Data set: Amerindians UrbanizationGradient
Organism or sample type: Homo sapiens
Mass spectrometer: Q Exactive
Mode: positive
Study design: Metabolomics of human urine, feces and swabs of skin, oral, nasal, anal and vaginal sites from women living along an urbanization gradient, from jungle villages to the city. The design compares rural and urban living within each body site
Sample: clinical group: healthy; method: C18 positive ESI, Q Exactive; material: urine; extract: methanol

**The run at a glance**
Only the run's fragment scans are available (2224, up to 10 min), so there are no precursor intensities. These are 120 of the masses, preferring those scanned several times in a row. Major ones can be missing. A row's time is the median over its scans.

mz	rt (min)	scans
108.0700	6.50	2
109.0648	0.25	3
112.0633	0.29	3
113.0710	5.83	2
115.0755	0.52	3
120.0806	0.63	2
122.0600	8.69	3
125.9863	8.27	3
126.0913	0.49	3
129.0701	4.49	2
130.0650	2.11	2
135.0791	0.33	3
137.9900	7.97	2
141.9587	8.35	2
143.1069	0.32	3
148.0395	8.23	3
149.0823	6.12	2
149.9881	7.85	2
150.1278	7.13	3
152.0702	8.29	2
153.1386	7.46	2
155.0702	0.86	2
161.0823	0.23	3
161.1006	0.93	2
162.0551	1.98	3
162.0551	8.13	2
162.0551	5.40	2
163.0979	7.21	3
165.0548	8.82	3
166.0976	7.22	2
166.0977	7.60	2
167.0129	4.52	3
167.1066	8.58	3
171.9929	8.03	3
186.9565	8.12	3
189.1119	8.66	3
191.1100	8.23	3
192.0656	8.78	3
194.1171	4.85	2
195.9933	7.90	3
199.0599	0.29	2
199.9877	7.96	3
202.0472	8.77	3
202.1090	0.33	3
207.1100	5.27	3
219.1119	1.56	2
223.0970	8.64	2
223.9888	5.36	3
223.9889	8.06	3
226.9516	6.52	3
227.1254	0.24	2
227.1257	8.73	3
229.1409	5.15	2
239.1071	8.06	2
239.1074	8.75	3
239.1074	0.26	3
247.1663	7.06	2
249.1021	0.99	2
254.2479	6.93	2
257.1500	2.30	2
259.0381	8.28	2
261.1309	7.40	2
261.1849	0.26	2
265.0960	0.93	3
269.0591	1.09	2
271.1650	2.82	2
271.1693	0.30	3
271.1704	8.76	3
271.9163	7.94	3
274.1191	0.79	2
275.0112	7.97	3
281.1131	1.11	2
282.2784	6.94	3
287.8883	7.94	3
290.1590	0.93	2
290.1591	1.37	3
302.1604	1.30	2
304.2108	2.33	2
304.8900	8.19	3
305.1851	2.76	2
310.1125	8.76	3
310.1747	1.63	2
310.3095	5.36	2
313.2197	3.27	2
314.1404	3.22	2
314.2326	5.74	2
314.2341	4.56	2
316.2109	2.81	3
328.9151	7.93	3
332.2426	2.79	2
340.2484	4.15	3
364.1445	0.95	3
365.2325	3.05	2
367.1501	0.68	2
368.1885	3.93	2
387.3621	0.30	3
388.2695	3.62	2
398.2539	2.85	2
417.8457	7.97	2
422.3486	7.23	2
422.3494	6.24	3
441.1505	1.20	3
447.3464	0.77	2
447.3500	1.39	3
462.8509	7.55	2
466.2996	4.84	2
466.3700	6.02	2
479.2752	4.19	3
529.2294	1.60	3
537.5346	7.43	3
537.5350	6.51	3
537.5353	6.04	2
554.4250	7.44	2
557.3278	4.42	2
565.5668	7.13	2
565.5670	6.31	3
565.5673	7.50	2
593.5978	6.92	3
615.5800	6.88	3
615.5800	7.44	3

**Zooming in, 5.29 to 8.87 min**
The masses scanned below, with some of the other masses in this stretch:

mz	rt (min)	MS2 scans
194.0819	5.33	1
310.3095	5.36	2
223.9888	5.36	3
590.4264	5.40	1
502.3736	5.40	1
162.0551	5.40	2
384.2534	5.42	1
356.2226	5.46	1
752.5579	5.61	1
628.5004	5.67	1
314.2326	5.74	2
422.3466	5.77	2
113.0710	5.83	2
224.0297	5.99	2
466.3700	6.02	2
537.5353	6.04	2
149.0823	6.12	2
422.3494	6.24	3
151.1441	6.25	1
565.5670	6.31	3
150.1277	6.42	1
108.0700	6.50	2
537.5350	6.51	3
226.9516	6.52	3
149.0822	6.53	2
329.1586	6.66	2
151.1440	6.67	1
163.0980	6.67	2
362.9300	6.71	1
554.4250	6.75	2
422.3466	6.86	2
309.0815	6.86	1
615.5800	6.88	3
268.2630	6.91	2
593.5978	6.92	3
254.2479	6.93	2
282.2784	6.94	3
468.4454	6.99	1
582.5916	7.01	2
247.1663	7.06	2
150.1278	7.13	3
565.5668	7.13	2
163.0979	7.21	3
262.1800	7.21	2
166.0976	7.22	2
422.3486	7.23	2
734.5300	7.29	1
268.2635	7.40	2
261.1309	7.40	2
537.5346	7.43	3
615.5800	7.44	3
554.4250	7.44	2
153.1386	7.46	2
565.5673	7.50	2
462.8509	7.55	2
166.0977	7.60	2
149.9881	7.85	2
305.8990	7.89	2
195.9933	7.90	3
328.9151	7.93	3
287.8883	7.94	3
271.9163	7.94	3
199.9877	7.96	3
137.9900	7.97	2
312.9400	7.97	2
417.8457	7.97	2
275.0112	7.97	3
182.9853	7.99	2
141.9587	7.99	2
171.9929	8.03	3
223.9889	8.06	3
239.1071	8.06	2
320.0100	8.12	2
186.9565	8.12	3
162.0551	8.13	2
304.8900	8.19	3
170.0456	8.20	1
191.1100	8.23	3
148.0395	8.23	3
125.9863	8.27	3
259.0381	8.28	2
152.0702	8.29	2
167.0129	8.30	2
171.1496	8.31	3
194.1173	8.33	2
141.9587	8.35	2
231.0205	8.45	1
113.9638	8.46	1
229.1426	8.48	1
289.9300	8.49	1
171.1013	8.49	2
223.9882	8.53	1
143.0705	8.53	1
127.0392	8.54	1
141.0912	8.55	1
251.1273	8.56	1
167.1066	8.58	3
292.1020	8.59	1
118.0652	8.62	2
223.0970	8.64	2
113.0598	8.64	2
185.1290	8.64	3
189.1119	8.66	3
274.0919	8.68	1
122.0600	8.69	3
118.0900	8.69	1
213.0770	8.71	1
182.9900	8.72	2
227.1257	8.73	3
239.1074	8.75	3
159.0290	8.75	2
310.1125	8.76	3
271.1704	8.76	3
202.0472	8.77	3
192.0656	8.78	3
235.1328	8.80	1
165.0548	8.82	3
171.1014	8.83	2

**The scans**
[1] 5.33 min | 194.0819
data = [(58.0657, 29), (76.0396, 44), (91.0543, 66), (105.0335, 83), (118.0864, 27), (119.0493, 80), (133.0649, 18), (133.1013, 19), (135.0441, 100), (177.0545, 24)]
C10H12NO3+; most likely C10H11NO3 as [M+H]+. No structure assigned.
Peak formulas, by exact mass:
m/z 58.0657 C3H8N+
m/z 76.0396 C2H6NO2+
m/z 91.0543 C7H7+
m/z 105.0335 C7H5O+ loss of C3H7NO2
m/z 119.0493 C8H7O+ loss of C2H5NO2
m/z 133.0649 C9H9O+ loss of CH3NO2
m/z 135.0441 C8H7O2+ loss of C2H5NO
m/z 177.0545 C10H9O3+ loss of NH3

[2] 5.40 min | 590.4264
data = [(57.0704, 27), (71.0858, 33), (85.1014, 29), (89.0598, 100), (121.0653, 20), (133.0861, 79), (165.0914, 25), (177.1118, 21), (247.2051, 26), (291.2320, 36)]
C31H60NO9+; most likely C31H56O9 as [M+NH4]+. No structure assigned. Likely class: Phenol ethers.
Structure candidates for C31H56O9 [M+NH4]+, most likely first:
42% CCCCCCCCCc1ccc(OCCOCCOCCOCCOCCOCCOCCOCCO)cc1
7% CCCCCCC(C)(C)c1ccc(OCCOCCOCCOCCOCCOCCOCCOCCO)cc1
3% CCC(C)CCC(CC)c1ccc(OCCOCCOCCOCCOCCOCCOCCOCCO)cc1
48% none of these
Peak formulas, by exact mass:
m/z 57.0704 C4H9+
m/z 71.0858 C5H11+
m/z 85.1014 C6H13+
m/z 121.0653 C8H9O+
m/z 165.0914 C10H13O2+
m/z 247.2051 C17H27O+
m/z 291.2320 C19H31O2+

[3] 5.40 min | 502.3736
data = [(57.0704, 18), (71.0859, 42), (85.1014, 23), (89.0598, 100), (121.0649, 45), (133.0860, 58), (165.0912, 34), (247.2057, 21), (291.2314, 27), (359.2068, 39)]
The ion is C27H52NO7+. Likely class: Benzene and substituted derivatives.
Peak formulas, by exact mass:
m/z 57.0704 C4H9+
m/z 71.0859 C5H11+
m/z 85.1014 C6H13+
m/z 121.0649 C8H9O+
m/z 165.0912 C10H13O2+
m/z 247.2057 C17H27O+
m/z 359.2068 C18H31O7+

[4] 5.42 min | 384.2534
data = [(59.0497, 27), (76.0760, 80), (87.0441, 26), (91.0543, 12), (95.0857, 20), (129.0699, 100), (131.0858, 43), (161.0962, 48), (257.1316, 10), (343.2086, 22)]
The ion is C24H34NO3+.
Peak formulas, by exact mass:
m/z 59.0497 C3H7O+
m/z 87.0441 C4H7O2+
m/z 91.0543 C7H7+
m/z 95.0857 C7H11+
m/z 129.0699 C10H9+
m/z 131.0858 C10H11+
m/z 161.0962 C11H13O+

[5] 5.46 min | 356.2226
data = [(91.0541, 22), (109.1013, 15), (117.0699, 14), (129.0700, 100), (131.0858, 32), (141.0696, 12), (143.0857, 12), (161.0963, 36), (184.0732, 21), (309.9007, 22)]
C22H30NO3+; most likely C22H26O3 as [M+NH4]+. No structure assigned.
Peak formulas, by exact mass:
m/z 91.0541 C7H7+
m/z 109.1013 C8H13+
m/z 117.0699 C9H9+
m/z 129.0700 C10H9+
m/z 131.0858 C10H11+
m/z 141.0696 C11H9+
m/z 143.0857 C11H11+
m/z 161.0963 C11H13O+

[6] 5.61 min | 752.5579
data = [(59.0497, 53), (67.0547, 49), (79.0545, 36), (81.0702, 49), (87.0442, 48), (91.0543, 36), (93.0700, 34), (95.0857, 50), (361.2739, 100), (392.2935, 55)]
Tentative: PE O-38:5 (C43H78NO7P, [M+H]+). (ether phosphatidylethanolamine).
Peak formulas, by exact mass:
m/z 91.0543 C7H7+
m/z 93.0700 C7H9+
m/z 95.0857 C7H11+
m/z 361.2739 C23H37O3+

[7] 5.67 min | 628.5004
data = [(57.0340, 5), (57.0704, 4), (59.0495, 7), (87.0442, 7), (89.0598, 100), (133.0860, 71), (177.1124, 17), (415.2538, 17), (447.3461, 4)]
C32H70NO10+; most likely C32H66O10 as [M+NH4]+. No structure assigned. Likely class: Organooxygen compounds.
Structure candidates for C32H66O10 [M+NH4]+, most likely first:
50% CCCCCCCCCCCCCCOCCOCCOCCOCCOCCOCCOCCOCCOCCO
50% none of these
Peak formulas, by exact mass:
m/z 57.0340 C3H5O+
m/z 59.0495 C3H7O+
m/z 87.0442 C4H7O2+
m/z 89.0598 C4H9O2+
m/z 133.0860 C6H13O3+
m/z 177.1124 C8H17O4+
m/z 415.2538 C18H39O10+

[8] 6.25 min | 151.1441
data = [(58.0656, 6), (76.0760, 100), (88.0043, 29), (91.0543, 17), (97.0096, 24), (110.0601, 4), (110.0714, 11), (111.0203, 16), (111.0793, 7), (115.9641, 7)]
The ion is C6H19N2O2+.
Peak formulas, by exact mass:
m/z 58.0656 C3H8N+
m/z 76.0760 C3H10NO+ loss of C3H9NO

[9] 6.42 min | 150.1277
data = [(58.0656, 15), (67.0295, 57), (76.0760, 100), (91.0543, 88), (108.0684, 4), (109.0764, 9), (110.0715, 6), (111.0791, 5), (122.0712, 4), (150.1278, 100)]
The ion is C10H16N+.

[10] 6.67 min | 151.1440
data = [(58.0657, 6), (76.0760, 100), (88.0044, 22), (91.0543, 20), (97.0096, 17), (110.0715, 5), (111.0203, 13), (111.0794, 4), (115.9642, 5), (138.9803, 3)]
The ion is C6H19N2O2+.
Peak formulas, by exact mass:
m/z 58.0657 C3H8N+
m/z 76.0760 C3H10NO+ loss of C3H9NO

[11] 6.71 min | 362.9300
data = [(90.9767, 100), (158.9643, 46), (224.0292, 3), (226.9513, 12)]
Likely salt cluster ion.

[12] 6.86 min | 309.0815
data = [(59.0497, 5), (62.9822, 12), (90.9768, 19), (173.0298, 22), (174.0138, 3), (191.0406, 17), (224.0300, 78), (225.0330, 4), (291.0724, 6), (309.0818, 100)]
Small ions: 59.0497 C3H7O+. Formula candidates: C15H18ClN2OS+, score 0.33.

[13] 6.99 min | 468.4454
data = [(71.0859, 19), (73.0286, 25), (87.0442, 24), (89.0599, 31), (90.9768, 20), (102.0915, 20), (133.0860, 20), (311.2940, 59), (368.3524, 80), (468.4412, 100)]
Small ions: 102.0915 C5H12NO+, 89.0599 C4H9O2+, 87.0442 C4H7O2+, 73.0286 C3H5O2+, 71.0859 C5H11+. Commonly read as 89.0599 (polyethylene glycol unit), though other structures fit.

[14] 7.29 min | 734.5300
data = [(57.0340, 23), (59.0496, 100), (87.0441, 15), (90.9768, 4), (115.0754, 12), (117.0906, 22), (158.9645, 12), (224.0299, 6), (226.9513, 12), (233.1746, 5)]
Small ions: 87.0441 C4H7O2+, 59.0496 C3H7O+, 57.0340 C3H5O+.

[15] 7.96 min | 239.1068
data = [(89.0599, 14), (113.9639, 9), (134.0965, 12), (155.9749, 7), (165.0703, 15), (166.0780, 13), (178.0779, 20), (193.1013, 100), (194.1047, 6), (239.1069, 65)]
C16H15O2+; most likely C16H14O2 as [M+H]+. No structure assigned.
Structure candidates, most likely first:
13% Cicloprofen, CC(C(=O)O)c1ccc2c(c1)Cc1ccccc1-2 as [M+H]+
5% 2-[4-[hydroxy(phenyl)methyl]phenyl]propanoic acid, CC(C(=O)O)c1ccc(C(O)c2ccccc2)cc1 as [M+H-H2O]+
82% none of these
Peak formulas, by exact mass:
m/z 165.0703 C13H9+ loss of C3H6O2
m/z 166.0780 C13H10+•
m/z 178.0779 C14H10+•
m/z 193.1013 C15H13+ loss of CH2O2
m/z 239.1069 precursor

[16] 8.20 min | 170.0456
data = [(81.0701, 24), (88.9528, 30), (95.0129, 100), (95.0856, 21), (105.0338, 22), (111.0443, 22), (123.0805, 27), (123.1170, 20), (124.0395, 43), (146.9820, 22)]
[M+H]+ of C7H7NO4; probably N-(2-furoyl)glycine, O=C(O)CNC(=O)c1ccco1 or a near isomer.

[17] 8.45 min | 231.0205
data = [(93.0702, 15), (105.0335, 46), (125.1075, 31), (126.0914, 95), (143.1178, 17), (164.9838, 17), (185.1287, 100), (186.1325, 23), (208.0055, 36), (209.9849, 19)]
Not annotated.

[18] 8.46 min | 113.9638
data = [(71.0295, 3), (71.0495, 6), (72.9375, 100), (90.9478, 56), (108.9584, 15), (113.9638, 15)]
Probably not a sample metabolite as such: iron adduct ion, FeC2H4NO+.

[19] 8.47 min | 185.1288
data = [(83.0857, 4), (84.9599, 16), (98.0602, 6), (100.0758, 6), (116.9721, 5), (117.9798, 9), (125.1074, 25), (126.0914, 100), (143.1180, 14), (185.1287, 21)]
Tentatively N-[3-(2-oxopyrrolidin-1-yl)propyl]acetamide, CC(=O)NCCCN1CCCC1=O (C9H16N2O2, [M+H]+).
Structure candidates for C9H16N2O2 [M+H]+, most likely first:
51% N-[3-(2-oxopyrrolidin-1-yl)propyl]acetamide, CC(=O)NCCCN1CCCC1=O
49% none of these
Peak formulas, by exact mass:
m/z 83.0857 C6H11+
m/z 98.0602 C5H8NO+ loss of C4H9NO
m/z 100.0758 C5H10NO+ loss of C4H7NO
m/z 125.1074 C7H13N2+ loss of C2H4O2
m/z 126.0914 C7H12NO+ loss of C2H5NO
m/z 143.1180 C7H15N2O+ loss of C2H2O
m/z 185.1287 precursor

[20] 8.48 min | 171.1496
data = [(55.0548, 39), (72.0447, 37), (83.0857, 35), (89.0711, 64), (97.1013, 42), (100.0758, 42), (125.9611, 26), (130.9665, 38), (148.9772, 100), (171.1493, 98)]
Tentative composition C9H19N2O+.
Peak formulas, by exact mass:
m/z 55.0548 C4H7+
m/z 72.0447 C3H6NO+ loss of C6H13N
m/z 83.0857 C6H11+ loss of C3H8N2O
m/z 89.0711 C3H9N2O+ loss of C6H10
m/z 97.1013 C7H13+ loss of C2H6N2O
m/z 100.0758 C5H10NO+ loss of C4H9N
m/z 171.1493 precursor

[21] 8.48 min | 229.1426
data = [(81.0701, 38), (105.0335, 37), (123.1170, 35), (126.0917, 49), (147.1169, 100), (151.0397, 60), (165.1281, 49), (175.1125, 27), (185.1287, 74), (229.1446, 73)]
Tentatively the lipid FA 12:2;O2 (C12H20O4, [M+H]+).
Peak formulas, by exact mass:
m/z 81.0701 C6H9+
m/z 105.0335 C7H5O+
m/z 123.1170 C9H15+
m/z 147.1169 C11H15+
m/z 165.1281 C11H17O+ loss of CH2O2 + H2O
m/z 175.1125 C12H15O+ loss of 3 H2O
m/z 229.1446 precursor

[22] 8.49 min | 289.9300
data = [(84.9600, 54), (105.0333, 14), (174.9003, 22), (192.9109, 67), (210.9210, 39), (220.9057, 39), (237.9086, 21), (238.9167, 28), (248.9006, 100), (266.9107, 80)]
Likely inorganic or metal-containing ion.

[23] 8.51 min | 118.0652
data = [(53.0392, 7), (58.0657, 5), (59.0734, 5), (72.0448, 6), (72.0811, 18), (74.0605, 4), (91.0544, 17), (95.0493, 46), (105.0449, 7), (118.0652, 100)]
The ion is C8H8N+.

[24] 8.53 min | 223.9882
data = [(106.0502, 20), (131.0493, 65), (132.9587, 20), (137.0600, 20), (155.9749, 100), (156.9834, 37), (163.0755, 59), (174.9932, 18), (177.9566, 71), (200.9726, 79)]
Likely inorganic or metal-containing ion. This scan alone may not settle the call.

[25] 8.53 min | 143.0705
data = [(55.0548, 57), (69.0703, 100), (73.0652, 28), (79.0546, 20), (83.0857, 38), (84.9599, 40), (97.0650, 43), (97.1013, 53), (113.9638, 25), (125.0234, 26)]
The ion is C7H11O3+.
Peak formulas, by exact mass:
m/z 55.0548 C4H7+ loss of C3H4O3
m/z 69.0703 C5H9+ loss of C2H2O3
m/z 73.0652 C4H9O+ loss of C3H2O2
m/z 79.0546 C6H7+ loss of CH2O2 + H2O
m/z 97.0650 C6H9O+ loss of CH2O2

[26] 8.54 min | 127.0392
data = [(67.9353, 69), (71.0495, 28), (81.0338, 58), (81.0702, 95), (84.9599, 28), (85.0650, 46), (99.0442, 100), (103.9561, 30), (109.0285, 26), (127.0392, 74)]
The ion is C6H7O3+.

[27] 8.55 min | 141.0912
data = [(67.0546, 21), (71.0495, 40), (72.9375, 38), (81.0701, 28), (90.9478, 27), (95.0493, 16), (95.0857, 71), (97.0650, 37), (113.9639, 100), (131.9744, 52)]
The ion is C8H13O2+. Some main peaks are unassigned, so the spectrum may be mixed.

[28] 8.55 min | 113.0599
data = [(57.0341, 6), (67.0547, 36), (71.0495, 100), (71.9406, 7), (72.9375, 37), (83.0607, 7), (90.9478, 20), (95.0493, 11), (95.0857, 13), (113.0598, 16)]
C6H9O2+; most likely C6H8O2 as [M+H]+. No structure assigned.
Peak formulas, by exact mass:
m/z 57.0341 C3H5O+ loss of C3H4O
m/z 67.0547 C5H7+ loss of CH2O2
m/z 71.0495 C4H7O+ loss of C2H2O
m/z 95.0493 C6H7O+ loss of H2O
m/z 113.0598 precursor

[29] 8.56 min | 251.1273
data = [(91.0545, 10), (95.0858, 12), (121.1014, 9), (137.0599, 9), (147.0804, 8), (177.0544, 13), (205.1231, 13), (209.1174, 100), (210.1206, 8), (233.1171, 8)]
Probably not a sample metabolite as such: magnesium adduct ion, MgC14H17N3+.

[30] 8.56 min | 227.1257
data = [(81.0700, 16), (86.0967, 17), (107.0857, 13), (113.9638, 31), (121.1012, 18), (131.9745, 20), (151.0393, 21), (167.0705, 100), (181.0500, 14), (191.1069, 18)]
Small ions: 86.0967 C5H12N+. Commonly read as 86.0967 (leucine or isoleucine immonium), though other structures fit.

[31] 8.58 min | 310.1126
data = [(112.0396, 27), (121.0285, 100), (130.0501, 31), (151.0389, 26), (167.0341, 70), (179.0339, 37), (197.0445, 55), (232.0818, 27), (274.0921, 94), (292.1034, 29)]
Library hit: N-acetylneuraminate; C11H19NO9; [M+H]+; C(O)C(O)C(O)C1OC(O)(C(=O)O)CC(O)C1N=C(C)O. Ambiguous: Aceneuramic acid (CC(=O)NC(C(O)CC(=O)C(=O)O)C(O)C(O)C(O)CO) fits too. Compound class: Organic oxygen compounds > Organooxygen compounds.
Peak formulas, by exact mass:
m/z 112.0396 C5H6NO2+
m/z 121.0285 C7H5O2+
m/z 130.0501 C5H8NO3+
m/z 151.0389 C8H7O3+
m/z 167.0341 C8H7O4+
m/z 179.0339 C9H7O4+
m/z 197.0445 C9H9O5+
m/z 232.0818 C9H14NO6+ loss of C2H6O3
m/z 274.0921 C11H16NO7+ loss of 2 H2O
m/z 292.1034 C11H18NO8+ loss of H2O

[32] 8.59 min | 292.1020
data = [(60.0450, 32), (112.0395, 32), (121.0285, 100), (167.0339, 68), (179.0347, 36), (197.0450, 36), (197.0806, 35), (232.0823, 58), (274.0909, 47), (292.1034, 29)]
The ion is C11H18NO8+. Likely class: Organooxygen compounds.
Peak formulas, by exact mass:
m/z 60.0450 C2H6NO+
m/z 112.0395 C5H6NO2+
m/z 121.0285 C7H5O2+
m/z 167.0339 C8H7O4+
m/z 179.0347 C9H7O4+
m/z 197.0450 C9H9O5+
m/z 197.0806 C10H13O4+ loss of CH5NO4
m/z 232.0823 C9H14NO6+ loss of C2H4O2
m/z 274.0909 C11H16NO7+ loss of H2O
m/z 292.1034 precursor

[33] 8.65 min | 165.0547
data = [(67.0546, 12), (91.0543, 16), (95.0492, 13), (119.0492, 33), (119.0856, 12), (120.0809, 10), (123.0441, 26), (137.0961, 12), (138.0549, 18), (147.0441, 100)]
Mass differences fit H2O to 147.0441, C2H2O to 123.0441, CH2O2 to 119.0492, C2H2O3 to 91.0543. Formula candidates: C9H9O3+, score 0.94. If right, neutral C9H8O3, [M+H]+. Under C9H9O3+: fragment formulas: 147.0441 C9H7O2+, 123.0441 C7H7O2+, 119.0492 C8H7O+, 95.0492 C6H7O+, 91.0543 C7H7+, 67.0546 C5H7+. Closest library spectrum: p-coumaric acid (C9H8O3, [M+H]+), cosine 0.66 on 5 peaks; too weak to name it.

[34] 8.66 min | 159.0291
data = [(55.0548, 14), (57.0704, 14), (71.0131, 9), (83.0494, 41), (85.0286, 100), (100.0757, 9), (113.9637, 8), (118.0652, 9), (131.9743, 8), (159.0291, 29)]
Tentative composition C6H7O5+. This spectrum alone may not be enough to confirm it.
Peak formulas, by exact mass:
m/z 71.0131 C3H3O2+ loss of C3H4O3
m/z 85.0286 C4H5O2+ loss of C2H2O3
m/z 159.0291 precursor

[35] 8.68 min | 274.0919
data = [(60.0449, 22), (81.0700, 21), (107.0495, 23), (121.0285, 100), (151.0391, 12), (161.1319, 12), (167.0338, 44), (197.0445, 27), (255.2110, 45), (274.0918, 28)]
Appears at about the same time as scan 31, and the two masses fit one molecule, C11H19NO9, as [M+H]+ there and [M+H-2H2O]+ here. [M+H-2H2O]+ of C11H19NO9; a weak lead is N-acetylneuraminate, CC(=O)NC1C(O)CC(O)(C(=O)O)OC1C(O)C(O)CO or something close to it.
Structure candidates, most likely first:
45% N-acetylneuraminate, CC(=O)NC1C(O)CC(O)(C(=O)O)OC1C(O)C(O)CO as [M+H-2H2O]+
26% 5-N-Acetyl-2-deoxy-2,3-didehydro-neuraminic acid, CC(=O)NC1C(O)C=C(C(=O)O)OC1C(O)C(O)CO as [M+H-H2O]+
6% Aceneuramic acid, CC(=O)NC(C(O)CC(=O)C(=O)O)C(O)C(O)C(O)CO as [M+H-2H2O]+
4% CC(=O)NC1C2CC(O)(OC1C(O)C(O)CO)C(=O)O2 as [M+H-H2O]+
19% none of these
Peak formulas, by exact mass:
m/z 60.0449 C2H6NO+
m/z 81.0700 C6H9+
m/z 107.0495 C7H7O+
m/z 121.0285 C7H5O2+
m/z 151.0391 C8H7O3+
m/z 167.0338 C8H7O4+
m/z 197.0445 C9H9O5+ loss of C2H7NO2
m/z 274.0918 precursor

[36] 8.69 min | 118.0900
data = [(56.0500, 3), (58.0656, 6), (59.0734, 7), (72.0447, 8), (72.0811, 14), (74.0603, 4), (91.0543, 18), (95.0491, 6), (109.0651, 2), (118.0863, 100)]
Unassigned.

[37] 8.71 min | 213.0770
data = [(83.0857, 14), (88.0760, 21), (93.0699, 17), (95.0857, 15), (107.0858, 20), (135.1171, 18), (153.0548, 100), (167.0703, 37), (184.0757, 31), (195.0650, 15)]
Small ions: 107.0858 C8H11+, 95.0857 C7H11+, 93.0699 C7H9+, 83.0857 C6H11+.

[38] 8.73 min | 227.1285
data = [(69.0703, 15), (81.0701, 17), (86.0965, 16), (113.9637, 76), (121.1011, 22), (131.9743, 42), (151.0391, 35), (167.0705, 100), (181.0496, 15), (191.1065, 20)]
Mass differences fit 2 H2O to 191.1065, C6H10O4 to 81.0701. Small ions: 121.1011 C9H13+, 86.0965 C5H12N+, 81.0701 C6H9+, 69.0703 C5H9+. Commonly read as 86.0965 (leucine or isoleucine immonium), though other structures fit.

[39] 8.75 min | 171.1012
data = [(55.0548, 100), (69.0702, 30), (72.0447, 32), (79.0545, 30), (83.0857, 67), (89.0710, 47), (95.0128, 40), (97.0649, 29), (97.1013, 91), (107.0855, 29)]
The ion is C9H15O3+.
Structure candidates, most likely first:
23% Azelaic acid, O=C(O)CCCCCCCC(=O)O as [M+H-H2O]+
4% 3-pentan-3-yloxolane-2,5-dione, CCC(CC)C1CC(=O)OC1=O as [M+H]+
73% none of these
Peak formulas, by exact mass:
m/z 55.0548 C4H7+
m/z 69.0702 C5H9+
m/z 79.0545 C6H7+ loss of C3H8O3
m/z 83.0857 C6H11+ loss of C3H4O3
m/z 97.0649 C6H9O+ loss of C3H6O2
m/z 97.1013 C7H13+ loss of C2H2O3
m/z 107.0855 C8H11+ loss of CH2O2 + H2O

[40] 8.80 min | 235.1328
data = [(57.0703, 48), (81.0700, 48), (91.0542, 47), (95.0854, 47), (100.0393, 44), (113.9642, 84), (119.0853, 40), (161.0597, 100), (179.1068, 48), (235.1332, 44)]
C14H19O3+; most likely C14H18O3 as [M+H]+. No structure assigned.
Peak formulas, by exact mass:
m/z 57.0703 C4H9+
m/z 81.0700 C6H9+
m/z 91.0542 C7H7+
m/z 95.0854 C7H11+
m/z 119.0853 C9H11+
m/z 161.0597 C10H9O2+ loss of C4H10O
m/z 179.1068 C11H15O2+ loss of C3H4O
m/z 235.1332 precursor

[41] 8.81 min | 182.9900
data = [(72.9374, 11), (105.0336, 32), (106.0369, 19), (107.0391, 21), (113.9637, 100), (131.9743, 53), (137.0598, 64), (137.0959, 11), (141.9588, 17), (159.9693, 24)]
Likely inorganic or metal-containing ion. This scan alone may not settle the call.

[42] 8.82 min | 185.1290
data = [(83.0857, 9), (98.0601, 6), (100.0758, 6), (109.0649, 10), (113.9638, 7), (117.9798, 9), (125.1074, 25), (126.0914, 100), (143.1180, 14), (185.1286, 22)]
C9H17N2O2+; most likely C9H16N2O2 as [M+H]+. No structure assigned.
Structure candidates for C9H16N2O2 [M+H]+, most likely first:
24% N-[3-(2-oxopyrrolidin-1-yl)propyl]acetamide, CC(=O)NCCCN1CCCC1=O
76% none of these
Peak formulas, by exact mass:
m/z 83.0857 C6H11+
m/z 98.0601 C5H8NO+ loss of C4H9NO
m/z 100.0758 C5H10NO+ loss of C4H7NO
m/z 109.0649 C7H9O+ loss of C2H8N2O
m/z 125.1074 C7H13N2+ loss of C2H4O2
m/z 126.0914 C7H12NO+ loss of C2H5NO
m/z 143.1180 C7H15N2O+ loss of C2H2O
m/z 185.1286 precursor

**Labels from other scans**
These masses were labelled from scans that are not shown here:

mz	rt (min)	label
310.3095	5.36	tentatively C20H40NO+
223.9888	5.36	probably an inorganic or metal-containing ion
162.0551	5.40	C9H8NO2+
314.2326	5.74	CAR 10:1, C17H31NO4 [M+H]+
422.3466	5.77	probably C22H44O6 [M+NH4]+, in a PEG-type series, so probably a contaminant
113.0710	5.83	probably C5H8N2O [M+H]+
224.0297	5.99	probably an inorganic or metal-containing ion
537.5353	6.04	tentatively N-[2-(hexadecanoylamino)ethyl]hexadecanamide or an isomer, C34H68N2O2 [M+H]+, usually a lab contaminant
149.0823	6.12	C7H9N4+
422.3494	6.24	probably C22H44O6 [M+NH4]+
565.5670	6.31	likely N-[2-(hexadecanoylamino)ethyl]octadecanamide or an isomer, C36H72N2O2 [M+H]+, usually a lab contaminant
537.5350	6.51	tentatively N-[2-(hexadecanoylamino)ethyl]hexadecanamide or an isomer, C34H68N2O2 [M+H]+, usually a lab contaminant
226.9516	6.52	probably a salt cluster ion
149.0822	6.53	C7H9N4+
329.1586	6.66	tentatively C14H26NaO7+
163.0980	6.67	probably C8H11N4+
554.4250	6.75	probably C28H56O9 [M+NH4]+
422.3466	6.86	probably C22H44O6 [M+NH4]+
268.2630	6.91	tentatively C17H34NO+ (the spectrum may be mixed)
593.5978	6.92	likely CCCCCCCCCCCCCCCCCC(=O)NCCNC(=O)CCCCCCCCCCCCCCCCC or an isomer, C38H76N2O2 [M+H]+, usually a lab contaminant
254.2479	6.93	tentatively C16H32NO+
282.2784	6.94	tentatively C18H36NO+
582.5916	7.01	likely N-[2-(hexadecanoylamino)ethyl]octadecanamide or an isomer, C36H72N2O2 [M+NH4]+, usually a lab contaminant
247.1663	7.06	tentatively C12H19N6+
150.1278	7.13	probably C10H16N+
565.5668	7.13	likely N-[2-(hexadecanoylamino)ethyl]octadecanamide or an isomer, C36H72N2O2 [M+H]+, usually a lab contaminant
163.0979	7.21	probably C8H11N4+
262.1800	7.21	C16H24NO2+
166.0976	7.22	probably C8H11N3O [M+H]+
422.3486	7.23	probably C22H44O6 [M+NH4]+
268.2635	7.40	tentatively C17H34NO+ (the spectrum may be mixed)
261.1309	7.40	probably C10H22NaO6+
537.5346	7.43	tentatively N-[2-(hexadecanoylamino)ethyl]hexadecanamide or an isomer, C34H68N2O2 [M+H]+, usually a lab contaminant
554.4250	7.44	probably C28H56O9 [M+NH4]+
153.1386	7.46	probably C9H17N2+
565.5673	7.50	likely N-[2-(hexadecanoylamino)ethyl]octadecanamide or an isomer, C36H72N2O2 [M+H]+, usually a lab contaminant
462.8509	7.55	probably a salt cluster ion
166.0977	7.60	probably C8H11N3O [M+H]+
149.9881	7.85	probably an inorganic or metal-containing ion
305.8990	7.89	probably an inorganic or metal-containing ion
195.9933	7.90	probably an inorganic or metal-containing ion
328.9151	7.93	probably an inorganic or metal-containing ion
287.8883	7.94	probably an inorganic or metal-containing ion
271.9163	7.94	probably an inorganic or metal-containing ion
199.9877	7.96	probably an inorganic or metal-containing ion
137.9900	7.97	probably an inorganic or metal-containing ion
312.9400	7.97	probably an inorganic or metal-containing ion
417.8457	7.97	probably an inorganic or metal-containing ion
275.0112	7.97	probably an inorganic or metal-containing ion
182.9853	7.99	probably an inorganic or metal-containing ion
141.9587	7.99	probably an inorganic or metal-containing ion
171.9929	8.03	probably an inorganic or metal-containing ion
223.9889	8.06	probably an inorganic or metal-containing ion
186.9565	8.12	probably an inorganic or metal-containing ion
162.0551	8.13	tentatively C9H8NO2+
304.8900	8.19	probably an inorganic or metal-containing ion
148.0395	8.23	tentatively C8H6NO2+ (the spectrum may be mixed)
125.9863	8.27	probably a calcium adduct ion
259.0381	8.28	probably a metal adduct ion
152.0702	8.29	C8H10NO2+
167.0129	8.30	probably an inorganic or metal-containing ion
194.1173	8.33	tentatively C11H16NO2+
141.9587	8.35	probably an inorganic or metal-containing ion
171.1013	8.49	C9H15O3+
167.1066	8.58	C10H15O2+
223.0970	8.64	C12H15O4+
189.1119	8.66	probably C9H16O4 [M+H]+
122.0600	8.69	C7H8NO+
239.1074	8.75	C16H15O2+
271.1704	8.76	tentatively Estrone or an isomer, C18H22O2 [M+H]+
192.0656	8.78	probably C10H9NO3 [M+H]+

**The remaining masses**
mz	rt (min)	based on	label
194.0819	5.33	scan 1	probably C10H11NO3 [M+H]+
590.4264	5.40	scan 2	probably C31H56O9 [M+NH4]+, in a PEG-type series, so probably a contaminant
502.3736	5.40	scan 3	C27H52NO7+, in a PEG-type series, so probably a contaminant
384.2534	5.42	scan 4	C24H34NO3+
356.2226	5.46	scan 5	probably C22H26O3 [M+NH4]+
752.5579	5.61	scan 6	tentatively PE O-38:5 or an isomer, C43H78NO7P [M+H]+
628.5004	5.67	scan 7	probably C32H66O10 [M+NH4]+
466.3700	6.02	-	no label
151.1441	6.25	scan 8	C6H19N2O2+
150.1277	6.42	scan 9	probably C10H16N+
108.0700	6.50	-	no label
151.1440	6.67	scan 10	C6H19N2O2+
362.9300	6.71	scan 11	probably a salt cluster ion
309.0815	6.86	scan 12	no label
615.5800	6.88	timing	probably [M+Na]+ of the molecule that gives 593.5978 (C38H76N2O2), usually a lab contaminant
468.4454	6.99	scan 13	no label
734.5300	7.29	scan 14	no label
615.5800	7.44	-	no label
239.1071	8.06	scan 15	probably C16H14O2 [M+H]+
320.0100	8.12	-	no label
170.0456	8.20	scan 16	likely N-(2-furoyl)glycine or an isomer, C7H7NO4 [M+H]+
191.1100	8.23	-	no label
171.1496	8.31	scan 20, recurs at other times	tentatively C9H19N2O+ (perhaps background, or a peak's tail)
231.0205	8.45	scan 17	no label
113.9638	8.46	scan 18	probably an iron adduct ion
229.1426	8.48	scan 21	tentatively FA 12:2;O2, C12H20O4 [M+H]+
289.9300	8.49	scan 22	probably an inorganic or metal-containing ion
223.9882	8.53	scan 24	probably an inorganic or metal-containing ion
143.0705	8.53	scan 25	C7H11O3+
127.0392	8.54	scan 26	probably C6H7O3+
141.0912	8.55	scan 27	probably C8H13O2+ (the spectrum may be mixed)
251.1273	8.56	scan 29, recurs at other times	probably a magnesium adduct ion (perhaps background, or a peak's tail)
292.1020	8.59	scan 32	C11H18NO8+
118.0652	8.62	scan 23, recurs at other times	probably C8H8N+ (perhaps background, or a peak's tail)
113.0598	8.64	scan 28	probably C6H8O2 [M+H]+
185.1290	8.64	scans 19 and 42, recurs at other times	tentatively N-[3-(2-oxopyrrolidin-1-yl)propyl]acetamide, C9H16N2O2 [M+H]+ (perhaps background, or a peak's tail)
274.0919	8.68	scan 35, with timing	probably [M+H-2H2O]+ of the molecule that gives 310.1125 (putatively N-acetylneuraminate or an isomer)
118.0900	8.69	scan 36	no label
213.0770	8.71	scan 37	no label
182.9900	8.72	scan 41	probably an inorganic or metal-containing ion
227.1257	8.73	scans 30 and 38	no label
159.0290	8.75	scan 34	tentatively C6H7O5+
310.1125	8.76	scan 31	putatively N-acetylneuraminate or an isomer, C11H19NO9 [M+H]+
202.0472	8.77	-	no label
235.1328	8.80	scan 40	probably C14H18O3 [M+H]+
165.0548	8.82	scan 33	no label
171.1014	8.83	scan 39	C9H15O3+

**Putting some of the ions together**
- At 6.92 min, 2 masses probably come from one molecule, likely CCCCCCCCCCCCCCCCCC(=O)NCCNC(=O)CCCCCCCCCCCCCCCCC or an isomer (C38H76N2O2), usually a lab contaminant: 593.5978 [M+H]+ and 615.5800 [M+Na]+.
- At 8.76 min, 2 masses probably come from one molecule, putatively N-acetylneuraminate or an isomer (C11H19NO9): 310.1125 [M+H]+ and 274.0919 [M+H-2H2O]+.